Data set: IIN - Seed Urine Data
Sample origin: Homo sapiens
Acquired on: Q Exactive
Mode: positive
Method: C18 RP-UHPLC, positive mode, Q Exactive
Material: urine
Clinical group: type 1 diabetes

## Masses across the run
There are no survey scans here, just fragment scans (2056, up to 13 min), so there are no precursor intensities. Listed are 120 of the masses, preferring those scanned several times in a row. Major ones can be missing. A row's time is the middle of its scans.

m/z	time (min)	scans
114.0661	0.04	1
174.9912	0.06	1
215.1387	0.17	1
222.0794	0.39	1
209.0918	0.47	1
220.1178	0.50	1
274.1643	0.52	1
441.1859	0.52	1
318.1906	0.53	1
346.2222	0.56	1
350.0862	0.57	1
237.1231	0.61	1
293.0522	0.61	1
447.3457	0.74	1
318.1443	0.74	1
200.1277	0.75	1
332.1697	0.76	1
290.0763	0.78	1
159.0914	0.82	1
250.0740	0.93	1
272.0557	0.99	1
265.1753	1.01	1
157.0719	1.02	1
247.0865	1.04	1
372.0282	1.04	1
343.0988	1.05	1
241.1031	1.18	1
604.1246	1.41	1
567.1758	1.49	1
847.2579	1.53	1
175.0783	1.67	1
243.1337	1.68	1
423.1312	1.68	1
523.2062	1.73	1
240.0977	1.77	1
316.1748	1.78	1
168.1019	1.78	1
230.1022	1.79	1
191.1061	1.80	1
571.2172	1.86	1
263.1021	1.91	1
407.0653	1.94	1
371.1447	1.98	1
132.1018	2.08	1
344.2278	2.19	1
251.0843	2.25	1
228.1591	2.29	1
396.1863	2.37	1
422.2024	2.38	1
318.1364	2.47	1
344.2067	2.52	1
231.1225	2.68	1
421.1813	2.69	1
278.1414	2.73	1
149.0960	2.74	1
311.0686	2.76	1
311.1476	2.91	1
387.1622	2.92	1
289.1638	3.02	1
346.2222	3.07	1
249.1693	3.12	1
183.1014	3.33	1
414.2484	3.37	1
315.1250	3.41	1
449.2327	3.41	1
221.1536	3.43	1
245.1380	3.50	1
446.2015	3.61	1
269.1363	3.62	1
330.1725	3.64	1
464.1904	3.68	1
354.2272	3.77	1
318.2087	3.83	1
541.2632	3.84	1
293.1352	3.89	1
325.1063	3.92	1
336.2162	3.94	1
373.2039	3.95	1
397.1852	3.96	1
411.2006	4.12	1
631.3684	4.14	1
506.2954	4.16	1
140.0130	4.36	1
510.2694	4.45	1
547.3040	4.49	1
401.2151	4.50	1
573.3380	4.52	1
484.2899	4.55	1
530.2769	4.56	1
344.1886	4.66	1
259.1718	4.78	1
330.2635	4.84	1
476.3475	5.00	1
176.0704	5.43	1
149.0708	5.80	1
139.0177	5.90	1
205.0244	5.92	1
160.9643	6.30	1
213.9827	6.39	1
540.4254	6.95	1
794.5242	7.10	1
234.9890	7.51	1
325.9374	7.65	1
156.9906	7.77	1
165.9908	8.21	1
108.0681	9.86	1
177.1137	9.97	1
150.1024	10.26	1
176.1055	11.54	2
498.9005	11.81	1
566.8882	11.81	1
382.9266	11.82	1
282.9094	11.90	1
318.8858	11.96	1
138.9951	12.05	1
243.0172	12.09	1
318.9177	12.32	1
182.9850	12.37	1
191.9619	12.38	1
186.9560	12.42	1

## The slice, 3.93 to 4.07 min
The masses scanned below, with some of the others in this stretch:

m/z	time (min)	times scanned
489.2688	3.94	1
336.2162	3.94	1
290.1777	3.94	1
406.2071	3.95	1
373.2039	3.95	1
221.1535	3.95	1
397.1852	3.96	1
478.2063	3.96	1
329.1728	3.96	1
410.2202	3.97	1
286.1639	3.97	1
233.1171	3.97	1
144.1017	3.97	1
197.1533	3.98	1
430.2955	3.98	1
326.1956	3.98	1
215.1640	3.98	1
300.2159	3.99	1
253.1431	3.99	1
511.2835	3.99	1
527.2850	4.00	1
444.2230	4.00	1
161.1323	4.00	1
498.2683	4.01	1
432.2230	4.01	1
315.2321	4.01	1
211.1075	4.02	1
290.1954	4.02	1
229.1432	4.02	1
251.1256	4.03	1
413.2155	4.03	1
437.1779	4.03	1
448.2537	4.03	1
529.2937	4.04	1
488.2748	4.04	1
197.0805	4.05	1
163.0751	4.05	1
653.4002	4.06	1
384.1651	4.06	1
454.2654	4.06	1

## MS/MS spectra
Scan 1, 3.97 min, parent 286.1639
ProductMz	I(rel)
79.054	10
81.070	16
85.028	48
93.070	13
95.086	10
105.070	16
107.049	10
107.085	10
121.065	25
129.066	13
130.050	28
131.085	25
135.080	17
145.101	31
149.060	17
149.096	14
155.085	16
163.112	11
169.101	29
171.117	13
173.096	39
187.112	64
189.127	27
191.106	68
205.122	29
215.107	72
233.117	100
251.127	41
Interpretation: The ion is C14H24NO5+. (p = 0.96).
Fragment ions:
- 79.054 = C6H7+
- 81.070 = C6H9+
- 85.028 = C4H5O2+
- 93.070 = C7H9+ (C7H15NO5 lost)
- 95.086 = C7H11+ (C7H13NO5 lost)
- 105.070 = C8H9+ (C6H15NO5 lost)
- 107.049 = C7H7O+ (C7H17NO4 lost)
- 107.085 = C8H11+ (C6H13NO5 lost)
- 121.065 = C8H9O+ (C6H15NO4 lost)
- 131.085 = C10H11+
- 135.080 = C9H11O+ (C5H13NO4 lost)
- 145.101 = C11H13+
- 149.060 = C9H9O2+
- 149.096 = C10H13O+ (C4H11NO4 lost)
- 155.085 = C12H11+
- 163.112 = C11H15O+ (C3H9NO4 lost)
- 169.101 = C13H13+
- 171.117 = C13H15+
- 173.096 = C12H13O+
- 187.112 = C13H15O+
- 189.127 = C13H17O+
- 191.106 = C12H15O2+
- 205.122 = C13H17O2+
- 215.107 = C14H15O2+
- 233.117 = C14H17O3+ (2 H2O + NH3 lost)
- 251.127 = C14H19O4+ (H2O + NH3 lost)

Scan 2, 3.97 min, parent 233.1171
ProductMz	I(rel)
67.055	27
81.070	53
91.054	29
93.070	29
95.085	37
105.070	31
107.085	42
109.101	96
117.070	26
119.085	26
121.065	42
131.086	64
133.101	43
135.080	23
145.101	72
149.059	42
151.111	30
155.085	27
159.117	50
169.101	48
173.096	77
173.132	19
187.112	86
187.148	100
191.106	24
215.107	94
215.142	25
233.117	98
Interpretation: The ion is C14H17O3+. (p = 1.00).
Fragment ions:
- 67.055 = C5H7+ (C9H10O3 lost)
- 81.070 = C6H9+ (C8H8O3 lost)
- 91.054 = C7H7+ (C7H10O3 lost)
- 93.070 = C7H9+ (C7H8O3 lost)
- 95.085 = C7H11+ (C7H6O3 lost)
- 105.070 = C8H9+ (C6H8O3 lost)
- 107.085 = C8H11+ (C6H6O3 lost)
- 109.101 = C8H13+ (C6H4O3 lost)
- 117.070 = C9H9+ (C5H8O3 lost)
- 119.085 = C9H11+ (C5H6O3 lost)
- 121.065 = C8H9O+ (C6H8O2 lost)
- 131.086 = C10H11+ (C4H6O3 lost)
- 133.101 = C10H13+ (C4H4O3 lost)
- 135.080 = C9H11O+ (C5H6O2 lost)
- 145.101 = C11H13+ (C3H4O3 lost)
- 149.059 = C9H9O2+ (C5H8O lost)
- 151.111 = C10H15O+ (C4H2O2 lost)
- 155.085 = C12H11+ (C2H6O3 lost)
- 159.117 = C12H15+ (C2H2O3 lost)
- 169.101 = C13H13+ (CH2O2 + H2O lost)
- 173.096 = C12H13O+ (C2H4O2 lost)
- 187.112 = C13H15O+ (CH2O2 lost)
- 191.106 = C12H15O2+ (C2H2O lost)
- 215.107 = C14H15O2+ (H2O lost)
- 233.117 = precursor

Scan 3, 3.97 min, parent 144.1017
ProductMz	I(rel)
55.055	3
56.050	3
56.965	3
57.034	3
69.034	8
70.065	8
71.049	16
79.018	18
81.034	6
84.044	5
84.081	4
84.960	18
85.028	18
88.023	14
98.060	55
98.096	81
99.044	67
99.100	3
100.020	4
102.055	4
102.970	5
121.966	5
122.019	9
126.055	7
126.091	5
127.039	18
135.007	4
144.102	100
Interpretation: The ion is C7H14NO2+. (p = 1.00).
Fragment ions:
- 57.034 = C3H5O+ (C4H9NO lost)
- 69.034 = C4H5O+ (C3H9NO lost)
- 70.065 = C4H8N+ (C3H6O2 lost)
- 71.049 = C4H7O+ (C3H7NO lost)
- 79.018 = C5H3O+
- 81.034 = C5H5O+
- 84.044 = C4H6NO+ (C3H8O lost)
- 84.081 = C5H10N+ (C2H4O2 lost)
- 85.028 = C4H5O2+ (C3H9N lost)
- 98.060 = C5H8NO+ (C2H6O lost)
- 98.096 = C6H12N+ (CH2O2 lost)
- 99.044 = C5H7O2+ (C2H7N lost)
- 102.055 = C4H8NO2+ (C3H6 lost)
- 126.091 = C7H12NO+ (H2O lost)
- 144.102 = precursor

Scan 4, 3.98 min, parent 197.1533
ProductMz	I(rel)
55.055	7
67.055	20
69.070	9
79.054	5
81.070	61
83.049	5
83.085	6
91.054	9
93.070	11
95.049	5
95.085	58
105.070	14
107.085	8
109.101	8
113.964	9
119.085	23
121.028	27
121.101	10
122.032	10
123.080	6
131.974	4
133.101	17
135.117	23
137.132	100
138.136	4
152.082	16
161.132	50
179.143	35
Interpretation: The ion is C12H21O2+. (p = 1.00).
Fragment ions:
- 55.055 = C4H7+ (C8H14O2 lost)
- 67.055 = C5H7+ (C7H14O2 lost)
- 69.070 = C5H9+ (C7H12O2 lost)
- 79.054 = C6H7+ (C6H14O2 lost)
- 81.070 = C6H9+ (C6H12O2 lost)
- 83.049 = C5H7O+ (C7H14O lost)
- 83.085 = C6H11+ (C6H10O2 lost)
- 91.054 = C7H7+
- 93.070 = C7H9+ (C5H12O2 lost)
- 95.049 = C6H7O+ (C6H14O lost)
- 95.085 = C7H11+ (C5H10O2 lost)
- 105.070 = C8H9+
- 107.085 = C8H11+ (C4H10O2 lost)
- 109.101 = C8H13+ (C4H8O2 lost)
- 119.085 = C9H11+
- 121.101 = C9H13+ (C3H8O2 lost)
- 123.080 = C8H11O+ (C4H10O lost)
- 133.101 = C10H13+
- 135.117 = C10H15+ (C2H6O2 lost)
- 137.132 = C10H17+ (C2H4O2 lost)
- 161.132 = C12H17+ (2 H2O lost)
- 179.143 = C12H19O+ (H2O lost)

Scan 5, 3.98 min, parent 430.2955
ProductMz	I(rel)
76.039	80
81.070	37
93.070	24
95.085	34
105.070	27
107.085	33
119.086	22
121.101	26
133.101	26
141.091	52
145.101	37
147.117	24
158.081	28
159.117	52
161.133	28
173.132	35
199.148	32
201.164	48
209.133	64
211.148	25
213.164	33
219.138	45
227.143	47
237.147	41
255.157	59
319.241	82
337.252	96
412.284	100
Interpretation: The ion is C26H40NO4+. (p = 1.00).
Fragment ions:
- 76.039 = C2H6NO2+
- 81.070 = C6H9+
- 93.070 = C7H9+
- 95.085 = C7H11+
- 105.070 = C8H9+
- 107.085 = C8H11+
- 119.086 = C9H11+
- 121.101 = C9H13+
- 133.101 = C10H13+
- 141.091 = C8H13O2+
- 145.101 = C11H13+
- 147.117 = C11H15+
- 158.081 = C7H12NO3+
- 159.117 = C12H15+
- 161.133 = C12H17+
- 173.132 = C13H17+
- 199.148 = C15H19+
- 201.164 = C15H21+
- 209.133 = C16H17+
- 211.148 = C16H19+
- 213.164 = C16H21+
- 219.138 = C14H19O2+
- 227.143 = C16H19O+
- 319.241 = C24H31+
- 337.252 = C24H33O+ (C2H7NO3 lost)
- 412.284 = C26H38NO3+ (H2O lost)

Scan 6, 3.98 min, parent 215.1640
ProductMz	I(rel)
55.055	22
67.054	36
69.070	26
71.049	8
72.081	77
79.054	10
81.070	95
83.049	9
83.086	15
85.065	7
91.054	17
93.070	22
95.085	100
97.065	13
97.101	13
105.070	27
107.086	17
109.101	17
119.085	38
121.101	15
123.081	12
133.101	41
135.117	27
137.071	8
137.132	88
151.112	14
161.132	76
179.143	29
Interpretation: Ion C12H23O3+, likely [M+H]+ of C12H22O3; structure open. (p = 0.91).
Fragment ions:
- 55.055 = C4H7+ (C8H16O3 lost)
- 67.054 = C5H7+ (C7H16O3 lost)
- 69.070 = C5H9+ (C7H14O3 lost)
- 71.049 = C4H7O+ (C8H16O2 lost)
- 79.054 = C6H7+
- 81.070 = C6H9+ (C6H14O3 lost)
- 83.049 = C5H7O+ (C7H16O2 lost)
- 83.086 = C6H11+ (C6H12O3 lost)
- 85.065 = C5H9O+ (C7H14O2 lost)
- 91.054 = C7H7+
- 93.070 = C7H9+
- 95.085 = C7H11+ (C5H12O3 lost)
- 97.065 = C6H9O+ (C6H14O2 lost)
- 97.101 = C7H13+ (C5H10O3 lost)
- 105.070 = C8H9+
- 107.086 = C8H11+
- 109.101 = C8H13+ (C4H10O3 lost)
- 119.085 = C9H11+
- 121.101 = C9H13+
- 133.101 = C10H13+
- 135.117 = C10H15+
- 137.132 = C10H17+ (C2H6O3 lost)
- 151.112 = C10H15O+
- 161.132 = C12H17+ (3 H2O lost)
- 179.143 = C12H19O+ (2 H2O lost)

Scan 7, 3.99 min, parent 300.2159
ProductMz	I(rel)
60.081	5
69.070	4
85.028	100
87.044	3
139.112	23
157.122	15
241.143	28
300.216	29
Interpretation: Level 3: CAR 9:1 | C16H29NO4 | [M+H]+.
Fragment ions:
- 60.081 = C3H10N+
- 69.070 = C5H9+
- 85.028 = C4H5O2+
- 139.112 = C9H15O+ (C7H15NO3 lost)
- 157.122 = C9H17O2+ (C7H13NO2 lost)
- 241.143 = C13H21O4+ (C3H9N lost)
- 300.216 = precursor

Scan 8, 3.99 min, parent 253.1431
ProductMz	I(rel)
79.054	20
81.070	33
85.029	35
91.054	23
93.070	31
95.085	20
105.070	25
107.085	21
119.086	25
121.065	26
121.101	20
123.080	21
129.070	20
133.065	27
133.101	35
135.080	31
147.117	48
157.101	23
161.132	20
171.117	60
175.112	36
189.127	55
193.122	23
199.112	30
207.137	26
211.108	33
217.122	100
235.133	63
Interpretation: The ion is C14H21O4+. (p = 1.00).
Fragment ions:
- 79.054 = C6H7+ (C8H14O4 lost)
- 81.070 = C6H9+ (C8H12O4 lost)
- 85.029 = C4H5O2+ (C10H16O2 lost)
- 91.054 = C7H7+ (C7H14O4 lost)
- 93.070 = C7H9+ (C7H12O4 lost)
- 95.085 = C7H11+ (C7H10O4 lost)
- 105.070 = C8H9+ (C6H12O4 lost)
- 107.085 = C8H11+ (C6H10O4 lost)
- 119.086 = C9H11+ (C5H10O4 lost)
- 121.065 = C8H9O+ (C6H12O3 lost)
- 121.101 = C9H13+ (C5H8O4 lost)
- 123.080 = C8H11O+ (C6H10O3 lost)
- 129.070 = C10H9+
- 133.065 = C9H9O+ (C5H12O3 lost)
- 133.101 = C10H13+ (C4H8O4 lost)
- 135.080 = C9H11O+ (C5H10O3 lost)
- 147.117 = C11H15+ (C3H6O4 lost)
- 157.101 = C12H13+
- 161.132 = C12H17+ (C2H4O4 lost)
- 171.117 = C13H15+
- 175.112 = C12H15O+ (C2H6O3 lost)
- 189.127 = C13H17O+ (CH2O2 + H2O lost)
- 193.122 = C12H17O2+ (C2H4O2 lost)
- 199.112 = C14H15O+ (3 H2O lost)
- 217.122 = C14H17O2+ (2 H2O lost)
- 235.133 = C14H19O3+ (H2O lost)

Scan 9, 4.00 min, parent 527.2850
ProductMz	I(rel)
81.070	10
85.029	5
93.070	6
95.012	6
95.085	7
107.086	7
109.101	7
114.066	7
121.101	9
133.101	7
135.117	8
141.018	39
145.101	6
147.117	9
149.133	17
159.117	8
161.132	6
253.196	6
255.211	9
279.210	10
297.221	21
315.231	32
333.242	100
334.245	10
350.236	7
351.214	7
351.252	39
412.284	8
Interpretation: Ion C27H43O10+, likely [M+H]+ of C27H42O10; structure open. (p = 0.94). Class: Steroids and steroid derivatives.
Structure candidates for C27H42O10 [M+H]+, most likely first:
- CC12CC(=O)C3C(CCC4CC(OC5OC(C(=O)O)C(O)C(O)C5O)CCC43C)C1CCC2C(O)CO, p=0.08
- CC12CCC(O)CC1CCC1C2CCC2(C)C1CCC2(O)C(=O)COC1OC(C(=O)O)C(O)C(O)C1O, p=0.04
- other, p=0.88
Fragment ions:
- 81.070 = C6H9+
- 85.029 = C4H5O2+
- 93.070 = C7H9+
- 95.012 = C5H3O2+
- 95.085 = C7H11+
- 107.086 = C8H11+
- 109.101 = C8H13+
- 121.101 = C9H13+
- 133.101 = C10H13+
- 135.117 = C10H15+
- 141.018 = C6H5O4+
- 145.101 = C11H13+
- 147.117 = C11H15+
- 149.133 = C11H17+
- 159.117 = C12H15+
- 161.132 = C12H17+
- 253.196 = C19H25+
- 255.211 = C19H27+
- 279.210 = C21H27+
- 297.221 = C21H29O+
- 315.231 = C21H31O2+
- 333.242 = C21H33O3+ (C6H10O7 lost)
- 351.252 = C21H35O4+ (C6H8O6 lost)

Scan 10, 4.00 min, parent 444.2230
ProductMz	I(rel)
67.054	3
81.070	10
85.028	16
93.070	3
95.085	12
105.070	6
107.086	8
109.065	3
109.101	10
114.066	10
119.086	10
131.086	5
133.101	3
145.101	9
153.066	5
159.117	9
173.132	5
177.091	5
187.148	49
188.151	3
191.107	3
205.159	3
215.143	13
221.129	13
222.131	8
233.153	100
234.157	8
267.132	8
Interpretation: Ion C21H34NO9+, likely [M+NH4]+ of C21H30O9; structure open. (p = 0.95).
Fragment ions:
- 81.070 = C6H9+
- 85.028 = C4H5O2+
- 95.085 = C7H11+
- 105.070 = C8H9+
- 107.086 = C8H11+
- 109.101 = C8H13+
- 119.086 = C9H11+
- 131.086 = C10H11+
- 145.101 = C11H13+
- 159.117 = C12H15+
- 173.132 = C13H17+
- 177.091 = C11H13O2+
- 187.148 = C14H19+
- 215.143 = C15H19O+
- 233.153 = C15H21O2+

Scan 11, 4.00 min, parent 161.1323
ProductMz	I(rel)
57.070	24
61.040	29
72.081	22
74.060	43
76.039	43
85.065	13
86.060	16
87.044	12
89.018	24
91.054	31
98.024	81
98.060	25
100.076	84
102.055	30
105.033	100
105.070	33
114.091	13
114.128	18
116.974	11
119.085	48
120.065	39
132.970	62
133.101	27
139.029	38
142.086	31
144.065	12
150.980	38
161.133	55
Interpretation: Best ion formula, uncertain: C12H17+. This scan alone may not settle the call. Some main peaks are unassigned, so the spectrum may be mixed.

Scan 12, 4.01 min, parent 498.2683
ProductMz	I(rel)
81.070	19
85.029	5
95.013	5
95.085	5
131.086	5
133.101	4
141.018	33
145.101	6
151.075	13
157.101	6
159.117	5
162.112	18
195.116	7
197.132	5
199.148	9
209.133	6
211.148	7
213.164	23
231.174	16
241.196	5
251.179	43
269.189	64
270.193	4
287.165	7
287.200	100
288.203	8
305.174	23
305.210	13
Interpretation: Ion C25H40NO9+, likely [M+NH4]+ of C25H36O9; structure open. (p = 0.93).
Structure candidates for C25H36O9 [M+NH4]+, most likely first:
- 11-Oxo-androsterone glucuronide, CC12CC(=O)C3C(CCC4CC(OC5OC(C(=O)O)C(O)C(O)C5O)CCC43C)C1CCC2=O, p=0.10
- other, p=0.90
Fragment ions:
- 81.070 = C6H9+
- 85.029 = C4H5O2+
- 95.013 = C5H3O2+
- 95.085 = C7H11+
- 131.086 = C10H11+
- 133.101 = C10H13+
- 141.018 = C6H5O4+
- 145.101 = C11H13+
- 151.075 = C9H11O2+
- 157.101 = C12H13+
- 159.117 = C12H15+
- 162.112 = C7H16NO3+
- 195.116 = C15H15+
- 197.132 = C15H17+
- 199.148 = C15H19+
- 209.133 = C16H17+
- 211.148 = C16H19+
- 213.164 = C16H21+
- 231.174 = C16H23O+
- 241.196 = C18H25+
- 251.179 = C19H23+
- 269.189 = C19H25O+
- 287.165 = C18H23O3+
- 287.200 = C19H27O2+
- 305.174 = C18H25O4+ (C7H15NO5 lost)
- 305.210 = C19H29O3+ (C6H11NO6 lost)

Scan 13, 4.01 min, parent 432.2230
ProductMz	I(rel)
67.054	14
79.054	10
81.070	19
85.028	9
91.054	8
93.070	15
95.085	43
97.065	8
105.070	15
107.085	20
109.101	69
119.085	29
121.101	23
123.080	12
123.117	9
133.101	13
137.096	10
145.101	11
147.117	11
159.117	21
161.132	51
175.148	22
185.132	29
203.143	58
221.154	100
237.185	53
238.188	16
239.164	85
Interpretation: The ion is C20H34NO9+. (p = 0.98).
Fragment ions:
- 67.054 = C5H7+
- 79.054 = C6H7+
- 81.070 = C6H9+
- 85.028 = C4H5O2+
- 91.054 = C7H7+
- 93.070 = C7H9+
- 95.085 = C7H11+
- 97.065 = C6H9O+
- 105.070 = C8H9+
- 107.085 = C8H11+
- 109.101 = C8H13+
- 119.085 = C9H11+
- 121.101 = C9H13+
- 123.080 = C8H11O+
- 123.117 = C9H15+
- 133.101 = C10H13+
- 137.096 = C9H13O+
- 145.101 = C11H13+
- 147.117 = C11H15+
- 159.117 = C12H15+
- 161.132 = C12H17+
- 175.148 = C13H19+
- 185.132 = C14H17+
- 203.143 = C14H19O+
- 221.154 = C14H21O2+
- 237.185 = C15H25O2+ (C5H9NO7 lost)
- 239.164 = C14H23O3+ (C6H11NO6 lost)

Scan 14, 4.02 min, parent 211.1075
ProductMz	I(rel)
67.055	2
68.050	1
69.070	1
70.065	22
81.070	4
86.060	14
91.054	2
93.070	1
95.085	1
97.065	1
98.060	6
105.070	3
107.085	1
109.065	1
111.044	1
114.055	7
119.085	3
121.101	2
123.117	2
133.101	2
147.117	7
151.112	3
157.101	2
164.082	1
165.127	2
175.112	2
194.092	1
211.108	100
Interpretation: Ion C10H15N2O3+, likely [M+H]+ of C10H14N2O3; structure open. (p = 0.99). Class: Carboxylic acids and derivatives.
Structure candidates for C10H14N2O3 [M+H]+, most likely first:
- Cyclic-Pro-hyp, O=C1C2CC(O)CN2C(=O)C2CCCN12, p=0.43
- other, p=0.57
Fragment ions:
- 67.055 = C5H7+ (C5H8N2O3 lost)
- 69.070 = C5H9+ (C5H6N2O3 lost)
- 70.065 = C4H8N+ (C6H7NO3 lost)
- 81.070 = C6H9+ (C4H6N2O3 lost)
- 86.060 = C4H8NO+ (C6H7NO2 lost)
- 91.054 = C7H7+ (C3H8N2O3 lost)
- 93.070 = C7H9+ (C3H6N2O3 lost)
- 95.085 = C7H11+ (C3H4N2O3 lost)
- 97.065 = C6H9O+ (C4H6N2O2 lost)
- 98.060 = C5H8NO+ (C5H7NO2 lost)
- 105.070 = C8H9+ (C2H6N2O3 lost)
- 107.085 = C8H11+ (C2H4N2O3 lost)
- 111.044 = C6H7O2+ (C4H8N2O lost)
- 114.055 = C5H8NO2+ (C5H7NO lost)
- 119.085 = C9H11+ (CH4N2O3 lost)
- 121.101 = C9H13+ (CH2N2O3 lost)
- 123.117 = C9H15+ (CN2O3 lost)
- 211.108 = precursor

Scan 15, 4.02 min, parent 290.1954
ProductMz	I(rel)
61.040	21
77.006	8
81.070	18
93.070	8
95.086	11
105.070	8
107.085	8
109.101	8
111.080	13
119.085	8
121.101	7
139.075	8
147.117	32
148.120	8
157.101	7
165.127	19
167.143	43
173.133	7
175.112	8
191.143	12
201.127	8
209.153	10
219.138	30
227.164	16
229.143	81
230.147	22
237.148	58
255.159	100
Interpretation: Ion C14H28NO5+, likely [M+NH4]+ of C14H24O5; structure open. (p = 0.98).
Fragment ions:
- 81.070 = C6H9+
- 93.070 = C7H9+
- 95.086 = C7H11+ (C7H17NO5 lost)
- 105.070 = C8H9+
- 107.085 = C8H11+
- 109.101 = C8H13+ (C6H15NO5 lost)
- 111.080 = C7H11O+ (C7H17NO4 lost)
- 119.085 = C9H11+
- 121.101 = C9H13+
- 139.075 = C8H11O2+
- 147.117 = C11H15+
- 157.101 = C12H13+
- 165.127 = C11H17O+
- 167.143 = C11H19O+ (C3H9NO4 lost)
- 173.133 = C13H17+
- 175.112 = C12H15O+
- 191.143 = C13H19O+
- 201.127 = C14H17O+
- 209.153 = C13H21O2+
- 219.138 = C14H19O2+
- 227.164 = C13H23O3+ (CH5NO2 lost)
- 229.143 = C12H21O4+ (C2H7NO lost)
- 237.148 = C14H21O3+ (2 H2O + NH3 lost)
- 255.159 = C14H23O4+ (H2O + NH3 lost)

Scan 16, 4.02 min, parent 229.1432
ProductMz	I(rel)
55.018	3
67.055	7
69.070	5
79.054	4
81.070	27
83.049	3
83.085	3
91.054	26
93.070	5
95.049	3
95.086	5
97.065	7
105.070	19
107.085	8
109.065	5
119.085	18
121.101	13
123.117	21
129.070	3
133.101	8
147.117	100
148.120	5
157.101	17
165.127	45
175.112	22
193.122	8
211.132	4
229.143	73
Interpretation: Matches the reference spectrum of FA 12:2;O2: C12H20O4, ion [M+H]+. Only the carbons, unsaturation and extra oxygens of the chain are known.
Fragment ions:
- 55.018 = C3H3O+ (C9H18O3 lost)
- 67.055 = C5H7+ (C7H14O4 lost)
- 69.070 = C5H9+ (C7H12O4 lost)
- 79.054 = C6H7+ (C6H14O4 lost)
- 81.070 = C6H9+ (C6H12O4 lost)
- 83.049 = C5H7O+ (C7H14O3 lost)
- 83.085 = C6H11+ (C6H10O4 lost)
- 91.054 = C7H7+
- 93.070 = C7H9+ (C5H12O4 lost)
- 95.049 = C6H7O+ (C6H14O3 lost)
- 95.086 = C7H11+ (C5H10O4 lost)
- 97.065 = C6H9O+ (C6H12O3 lost)
- 105.070 = C8H9+
- 107.085 = C8H11+ (C4H10O4 lost)
- 109.065 = C7H9O+ (C5H12O3 lost)
- 119.085 = C9H11+
- 121.101 = C9H13+ (C3H8O4 lost)
- 123.117 = C9H15+ (C3H6O4 lost)
- 129.070 = C10H9+
- 133.101 = C10H13+
- 147.117 = C11H15+
- 157.101 = C12H13+
- 165.127 = C11H17O+ (CH2O2 + H2O lost)
- 175.112 = C12H15O+ (3 H2O lost)
- 193.122 = C12H17O2+ (2 H2O lost)
- 229.143 = precursor

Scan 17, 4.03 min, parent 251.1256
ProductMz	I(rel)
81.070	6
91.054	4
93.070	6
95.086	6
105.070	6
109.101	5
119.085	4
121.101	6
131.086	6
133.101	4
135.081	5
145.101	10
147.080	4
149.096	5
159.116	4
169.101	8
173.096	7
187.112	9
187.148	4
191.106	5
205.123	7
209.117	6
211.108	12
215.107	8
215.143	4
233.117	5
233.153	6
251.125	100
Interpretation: The ion is C12H20NaO4+. This ion alone may not settle the call. (p = 0.98).
Fragment ions:
- 81.070 = C6H9+ (C6H11NaO4 lost)
- 91.054 = C7H7+
- 93.070 = C7H9+ (C5H11NaO4 lost)
- 95.086 = C7H11+ (C5H9NaO4 lost)
- 105.070 = C8H9+
- 109.101 = C8H13+ (C4H7NaO4 lost)
- 119.085 = C9H11+
- 121.101 = C9H13+ (C3H7NaO4 lost)
- 131.086 = C10H11+
- 133.101 = C10H13+
- 135.081 = C9H11O+
- 145.101 = C11H13+
- 147.080 = C10H11O+
- 149.096 = C10H13O+
- 159.116 = C12H15+
- 173.096 = C12H13O+
- 191.106 = C12H15O2+
- 209.117 = C12H17O3+
- 251.125 = precursor

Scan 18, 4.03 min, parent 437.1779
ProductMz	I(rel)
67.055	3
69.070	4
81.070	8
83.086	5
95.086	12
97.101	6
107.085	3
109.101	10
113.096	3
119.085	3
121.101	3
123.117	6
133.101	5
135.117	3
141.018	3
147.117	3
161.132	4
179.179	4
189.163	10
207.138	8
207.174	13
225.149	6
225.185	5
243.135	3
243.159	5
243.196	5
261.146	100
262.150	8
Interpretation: Ion C20H30NaO9+, likely [M+Na]+ of C20H30O9; structure open. (p = 0.98).
Fragment ions:
- 81.070 = C6H9+
- 83.086 = C6H11+
- 95.086 = C7H11+
- 97.101 = C7H13+
- 109.101 = C8H13+
- 123.117 = C9H15+
- 133.101 = C10H13+
- 161.132 = C12H17+
- 189.163 = C14H21+
- 207.138 = C13H19O2+
- 207.174 = C14H23O+
- 225.149 = C13H21O3+
- 225.185 = C14H25O2+
- 243.159 = C13H23O4+ (C7H7NaO5 lost)
- 243.196 = C14H27O3+ (C6H3NaO6 lost)
- 261.146 = C14H22NaO3+ (C6H8O6 lost)

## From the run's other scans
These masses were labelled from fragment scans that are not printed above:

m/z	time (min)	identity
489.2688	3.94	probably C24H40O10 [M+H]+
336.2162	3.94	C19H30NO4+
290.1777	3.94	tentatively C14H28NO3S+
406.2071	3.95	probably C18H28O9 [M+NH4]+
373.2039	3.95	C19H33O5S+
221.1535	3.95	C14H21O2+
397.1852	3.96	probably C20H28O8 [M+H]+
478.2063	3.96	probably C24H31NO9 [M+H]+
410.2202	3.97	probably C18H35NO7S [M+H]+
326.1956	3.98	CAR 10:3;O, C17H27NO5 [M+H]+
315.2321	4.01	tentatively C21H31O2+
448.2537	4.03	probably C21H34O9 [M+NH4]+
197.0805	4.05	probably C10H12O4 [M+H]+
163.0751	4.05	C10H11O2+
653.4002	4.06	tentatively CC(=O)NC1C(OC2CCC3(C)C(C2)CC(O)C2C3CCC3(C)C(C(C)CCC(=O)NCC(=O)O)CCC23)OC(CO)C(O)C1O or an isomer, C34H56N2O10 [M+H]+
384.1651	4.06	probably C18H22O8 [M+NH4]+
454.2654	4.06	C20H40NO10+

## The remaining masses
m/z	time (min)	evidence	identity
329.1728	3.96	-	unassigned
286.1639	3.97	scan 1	C14H24NO5+
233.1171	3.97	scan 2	C14H17O3+
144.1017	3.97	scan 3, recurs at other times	C7H14NO2+ (perhaps background, or a peak's tail)
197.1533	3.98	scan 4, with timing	probably [M+H-H2O]+ of the molecule that gives 215.1640 (C12H22O3)
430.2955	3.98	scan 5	C26H40NO4+
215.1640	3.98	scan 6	probably C12H22O3 [M+H]+
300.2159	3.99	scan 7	CAR 9:1, C16H29NO4 [M+H]+
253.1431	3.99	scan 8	C14H21O4+
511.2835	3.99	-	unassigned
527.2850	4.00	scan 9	probably C27H42O10 [M+H]+
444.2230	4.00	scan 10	probably C21H30O9 [M+NH4]+
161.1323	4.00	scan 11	tentatively C12H17+ (the spectrum may be mixed)
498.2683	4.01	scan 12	probably C25H36O9 [M+NH4]+
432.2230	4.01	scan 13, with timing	probably [M+NH4]+ of the molecule that gives 437.1779 (C20H30O9)
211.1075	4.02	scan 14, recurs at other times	probably C10H14N2O3 [M+H]+ (perhaps background, or a peak's tail)
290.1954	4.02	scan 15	probably C14H24O5 [M+NH4]+
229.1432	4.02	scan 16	putatively FA 12:2;O2, C12H20O4 [M+H]+
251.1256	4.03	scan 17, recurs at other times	probably C12H20NaO4+ (perhaps background, or a peak's tail)
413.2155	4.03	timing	probably [M+H-H2O]+ of the molecule that gives 448.2537 (C21H34O9)
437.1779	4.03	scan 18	probably C20H30O9 [M+Na]+
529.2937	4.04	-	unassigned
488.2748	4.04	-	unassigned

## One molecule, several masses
- At 3.98 min, 2 masses probably come from one molecule, C12H22O3: 215.1640 [M+H]+ and 197.1533 [M+H-H2O]+.
- At 4.03 min, 2 masses probably come from one molecule, C20H30O9: 437.1779 [M+Na]+ and 432.2230 [M+NH4]+.
- At 4.03 min, 2 masses probably come from one molecule, C21H34O9: 448.2537 [M+NH4]+ and 413.2155 [M+H-H2O]+.